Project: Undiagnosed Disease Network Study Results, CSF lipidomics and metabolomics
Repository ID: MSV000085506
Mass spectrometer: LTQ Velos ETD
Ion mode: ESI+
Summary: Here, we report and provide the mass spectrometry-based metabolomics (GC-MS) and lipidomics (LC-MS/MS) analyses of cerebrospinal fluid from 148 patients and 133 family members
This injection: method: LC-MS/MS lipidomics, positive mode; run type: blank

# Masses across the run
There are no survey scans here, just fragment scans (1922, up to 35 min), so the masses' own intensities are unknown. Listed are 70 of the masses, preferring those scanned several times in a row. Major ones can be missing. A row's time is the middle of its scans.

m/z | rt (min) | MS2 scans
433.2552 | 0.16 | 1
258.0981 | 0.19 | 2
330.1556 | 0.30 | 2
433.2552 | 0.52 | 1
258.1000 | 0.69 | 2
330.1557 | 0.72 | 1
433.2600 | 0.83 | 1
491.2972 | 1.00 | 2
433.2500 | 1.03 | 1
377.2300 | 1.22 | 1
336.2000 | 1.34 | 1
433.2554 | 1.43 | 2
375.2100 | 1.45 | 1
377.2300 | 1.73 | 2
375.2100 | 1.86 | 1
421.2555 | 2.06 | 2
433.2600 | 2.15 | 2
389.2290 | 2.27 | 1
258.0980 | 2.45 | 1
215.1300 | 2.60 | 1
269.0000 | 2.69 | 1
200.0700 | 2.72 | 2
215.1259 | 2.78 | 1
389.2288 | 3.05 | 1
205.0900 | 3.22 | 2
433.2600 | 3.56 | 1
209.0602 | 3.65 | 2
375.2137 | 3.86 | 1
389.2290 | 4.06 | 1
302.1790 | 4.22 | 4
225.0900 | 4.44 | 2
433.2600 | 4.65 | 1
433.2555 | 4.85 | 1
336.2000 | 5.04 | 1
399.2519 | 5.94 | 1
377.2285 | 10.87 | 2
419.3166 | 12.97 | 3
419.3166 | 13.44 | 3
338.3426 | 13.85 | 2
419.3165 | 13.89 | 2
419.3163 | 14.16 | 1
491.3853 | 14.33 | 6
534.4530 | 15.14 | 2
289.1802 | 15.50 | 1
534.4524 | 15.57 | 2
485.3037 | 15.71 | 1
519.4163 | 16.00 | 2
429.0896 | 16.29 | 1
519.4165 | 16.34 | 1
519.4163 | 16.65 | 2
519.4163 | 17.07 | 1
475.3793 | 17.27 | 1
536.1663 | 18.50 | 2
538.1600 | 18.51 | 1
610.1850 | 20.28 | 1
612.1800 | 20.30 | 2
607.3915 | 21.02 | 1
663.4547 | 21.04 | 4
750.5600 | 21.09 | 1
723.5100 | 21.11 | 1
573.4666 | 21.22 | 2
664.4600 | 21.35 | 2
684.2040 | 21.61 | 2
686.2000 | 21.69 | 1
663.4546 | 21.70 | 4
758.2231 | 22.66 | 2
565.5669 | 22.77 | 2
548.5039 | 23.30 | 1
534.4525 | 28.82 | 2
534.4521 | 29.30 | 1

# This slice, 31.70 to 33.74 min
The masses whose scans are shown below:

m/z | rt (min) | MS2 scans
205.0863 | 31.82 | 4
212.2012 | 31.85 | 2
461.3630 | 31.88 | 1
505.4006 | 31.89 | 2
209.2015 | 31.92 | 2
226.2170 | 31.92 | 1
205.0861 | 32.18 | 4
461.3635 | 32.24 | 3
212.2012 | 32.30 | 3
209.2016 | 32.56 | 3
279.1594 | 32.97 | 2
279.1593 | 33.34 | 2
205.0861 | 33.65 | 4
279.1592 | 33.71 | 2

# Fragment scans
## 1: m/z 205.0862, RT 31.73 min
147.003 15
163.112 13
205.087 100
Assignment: Tentative composition C12H13O3+. This scan alone may not settle the call.

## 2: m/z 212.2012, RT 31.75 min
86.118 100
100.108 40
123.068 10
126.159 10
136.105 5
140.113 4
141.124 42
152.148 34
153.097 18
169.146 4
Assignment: Tentative composition C13H26NO+. This scan alone may not settle the call. Some main peaks are unassigned, so the spectrum may be mixed.

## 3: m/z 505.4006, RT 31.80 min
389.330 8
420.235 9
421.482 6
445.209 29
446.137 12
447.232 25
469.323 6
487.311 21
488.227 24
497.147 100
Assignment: Tentative composition C30H53N2O4+. This scan alone may not settle the call. Some main peaks are unassigned, so the spectrum may be mixed.

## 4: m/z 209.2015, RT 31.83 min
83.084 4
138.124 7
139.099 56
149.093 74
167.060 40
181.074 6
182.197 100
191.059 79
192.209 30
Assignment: Tentative composition C13H25N2+. This scan alone may not settle the call.

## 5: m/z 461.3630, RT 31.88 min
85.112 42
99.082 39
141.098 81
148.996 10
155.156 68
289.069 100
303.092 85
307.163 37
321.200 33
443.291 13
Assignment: Tentative composition C29H49O4+. This ion alone may not settle the call. Some main peaks are unassigned, so the spectrum may be mixed.

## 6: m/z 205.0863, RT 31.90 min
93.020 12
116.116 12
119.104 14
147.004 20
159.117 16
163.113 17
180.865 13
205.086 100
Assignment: Tentative composition C12H13O3+. This scan alone may not settle the call.

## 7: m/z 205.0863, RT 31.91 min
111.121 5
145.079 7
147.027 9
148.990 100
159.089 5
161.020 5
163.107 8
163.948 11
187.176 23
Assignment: Tentative composition C12H13O3+. This scan alone may not settle the call. Some main peaks are unassigned, so the spectrum may be mixed.

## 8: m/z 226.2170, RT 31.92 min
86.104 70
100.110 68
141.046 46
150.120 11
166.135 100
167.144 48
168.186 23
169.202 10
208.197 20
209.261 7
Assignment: Precursor loses C3H9N to 167.144. Tentative composition C14H28NO+.

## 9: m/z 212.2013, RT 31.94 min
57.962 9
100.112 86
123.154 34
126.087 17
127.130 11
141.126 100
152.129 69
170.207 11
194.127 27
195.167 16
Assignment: Tentative composition C13H26NO+. Some main peaks are unassigned, so the spectrum may be mixed.

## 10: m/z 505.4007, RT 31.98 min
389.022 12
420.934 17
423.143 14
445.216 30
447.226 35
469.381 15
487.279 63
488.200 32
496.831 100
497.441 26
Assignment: Precursor loses 2 H2O to 469.381. Tentative composition C30H53N2O4+. This scan alone may not settle the call. Some main peaks are unassigned, so the spectrum may be mixed.

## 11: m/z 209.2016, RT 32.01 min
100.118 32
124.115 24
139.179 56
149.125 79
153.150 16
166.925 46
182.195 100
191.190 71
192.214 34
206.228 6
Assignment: Tentative composition C13H25N2+. This scan alone may not settle the call.

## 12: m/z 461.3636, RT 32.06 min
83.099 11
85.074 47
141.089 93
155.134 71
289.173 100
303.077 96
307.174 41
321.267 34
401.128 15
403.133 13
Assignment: Tentative composition C29H49O4+. This ion alone may not settle the call. Some main peaks are unassigned, so the spectrum may be mixed.

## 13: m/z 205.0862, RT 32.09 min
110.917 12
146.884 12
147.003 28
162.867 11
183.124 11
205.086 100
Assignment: Tentative composition C12H13O3+. This scan alone may not settle the call.

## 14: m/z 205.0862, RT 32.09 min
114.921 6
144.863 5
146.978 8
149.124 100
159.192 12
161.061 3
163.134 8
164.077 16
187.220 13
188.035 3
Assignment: Tentative composition C12H13O3+. This scan alone may not settle the call. Some main peaks are unassigned, so the spectrum may be mixed.

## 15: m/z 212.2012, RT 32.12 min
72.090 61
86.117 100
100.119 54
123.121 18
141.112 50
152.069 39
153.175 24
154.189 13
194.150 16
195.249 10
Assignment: Tentative composition C13H26NO+. Some main peaks are unassigned, so the spectrum may be mixed.

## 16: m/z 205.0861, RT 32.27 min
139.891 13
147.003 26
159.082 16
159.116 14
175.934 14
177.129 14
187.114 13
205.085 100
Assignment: Precursor loses CH2O2 to 159.082. Tentative composition C12H13O3+. This scan alone may not settle the call.

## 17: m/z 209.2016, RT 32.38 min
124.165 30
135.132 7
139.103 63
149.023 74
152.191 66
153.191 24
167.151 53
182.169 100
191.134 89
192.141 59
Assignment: Tentative composition C13H25N2+. This scan alone may not settle the call. Some main peaks are unassigned, so the spectrum may be mixed.

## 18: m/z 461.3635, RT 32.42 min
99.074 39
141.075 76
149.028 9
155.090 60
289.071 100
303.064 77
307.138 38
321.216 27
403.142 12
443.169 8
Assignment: Tentative composition C29H49O4+. This scan alone may not settle the call. Some main peaks are unassigned, so the spectrum may be mixed.

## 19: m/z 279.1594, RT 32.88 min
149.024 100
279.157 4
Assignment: Ion C16H23O4+, likely [M+H]+ of C16H22O4; structure open. Class: Benzene and substituted derivatives.
Ranked candidates for C16H22O4 [M+H]+:
Diisobutyl phthalate, CC(C)COC(=O)c1ccccc1C(=O)OCC(C)C (15%)
Dibutyl phthalate, CCCCOC(=O)c1ccccc1C(=O)OCCCC (6%)
Octyl hydrogen phthalate, CCCCCCCCOC(=O)c1ccccc1C(=O)O (6%)
other (73%)

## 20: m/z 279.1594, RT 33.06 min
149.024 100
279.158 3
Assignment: Ion C16H23O4+, likely [M+H]+ of C16H22O4; structure open.
Ranked candidates for C16H22O4 [M+H]+:
Diisobutyl phthalate, CC(C)COC(=O)c1ccccc1C(=O)OCC(C)C (15%)
Octyl hydrogen phthalate, CCCCCCCCOC(=O)c1ccccc1C(=O)O (6%)
Dibutyl phthalate, CCCCOC(=O)c1ccccc1C(=O)OCCCC (6%)
other (73%)

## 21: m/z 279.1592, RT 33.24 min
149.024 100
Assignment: Ion C16H23O4+, likely [M+H]+ of C16H22O4; structure open.
Ranked candidates for C16H22O4 [M+H]+:
Octyl hydrogen phthalate, CCCCCCCCOC(=O)c1ccccc1C(=O)O (15%)
Diisobutyl phthalate, CC(C)COC(=O)c1ccccc1C(=O)OCC(C)C (6%)
Dibutyl phthalate, CCCCOC(=O)c1ccccc1C(=O)OCCCC (6%)
other (73%)

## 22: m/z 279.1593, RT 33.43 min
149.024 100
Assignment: Ion C16H23O4+, likely [M+H]+ of C16H22O4; structure open. Class: Benzene and substituted derivatives.
Ranked candidates for C16H22O4 [M+H]+:
Octyl hydrogen phthalate, CCCCCCCCOC(=O)c1ccccc1C(=O)O (15%)
Diisobutyl phthalate, CC(C)COC(=O)c1ccccc1C(=O)OCC(C)C (6%)
Dibutyl phthalate, CCCCOC(=O)c1ccccc1C(=O)OCCCC (6%)
other (73%)

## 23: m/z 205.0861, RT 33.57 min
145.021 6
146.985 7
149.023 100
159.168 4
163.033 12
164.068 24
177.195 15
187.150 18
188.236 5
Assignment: Ion formula C12H13O3+; adduct and structure open.

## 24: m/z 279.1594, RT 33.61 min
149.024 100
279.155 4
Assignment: Ion C16H23O4+, likely [M+H]+ of C16H22O4; structure open.
Ranked candidates for C16H22O4 [M+H]+:
Octyl hydrogen phthalate, CCCCCCCCOC(=O)c1ccccc1C(=O)O (15%)
Diisobutyl phthalate, CC(C)COC(=O)c1ccccc1C(=O)OCC(C)C (6%)
Dibutyl phthalate, CCCCOC(=O)c1ccccc1C(=O)OCCCC (6%)
other (73%)

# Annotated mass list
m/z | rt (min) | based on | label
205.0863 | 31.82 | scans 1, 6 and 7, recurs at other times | tentatively C12H13O3+ (perhaps background, or a peak's tail)
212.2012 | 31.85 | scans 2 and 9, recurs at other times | tentatively C13H26NO+ (the spectrum may be mixed) (perhaps background, or a peak's tail)
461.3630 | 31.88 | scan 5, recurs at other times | tentatively C29H49O4+ (the spectrum may be mixed) (perhaps background, or a peak's tail)
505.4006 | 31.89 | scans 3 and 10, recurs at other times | tentatively C30H53N2O4+ (the spectrum may be mixed) (perhaps background, or a peak's tail)
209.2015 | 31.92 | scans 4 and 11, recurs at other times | tentatively C13H25N2+ (perhaps background, or a peak's tail)
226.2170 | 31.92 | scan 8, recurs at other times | tentatively C14H28NO+ (perhaps background, or a peak's tail)
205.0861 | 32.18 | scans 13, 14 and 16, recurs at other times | tentatively C12H13O3+ (perhaps background, or a peak's tail)
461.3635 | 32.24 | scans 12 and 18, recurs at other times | tentatively C29H49O4+ (the spectrum may be mixed) (perhaps background, or a peak's tail)
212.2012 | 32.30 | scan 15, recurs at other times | tentatively C13H26NO+ (the spectrum may be mixed) (perhaps background, or a peak's tail)
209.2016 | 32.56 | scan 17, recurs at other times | tentatively C13H25N2+ (the spectrum may be mixed) (perhaps background, or a peak's tail)
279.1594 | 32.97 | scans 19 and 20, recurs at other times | probably C16H22O4 [M+H]+ (perhaps background, or a peak's tail)
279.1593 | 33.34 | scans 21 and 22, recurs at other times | probably C16H22O4 [M+H]+ (perhaps background, or a peak's tail)
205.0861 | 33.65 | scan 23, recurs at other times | C12H13O3+ (perhaps background, or a peak's tail)
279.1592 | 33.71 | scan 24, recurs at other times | probably C16H22O4 [M+H]+ (perhaps background, or a peak's tail)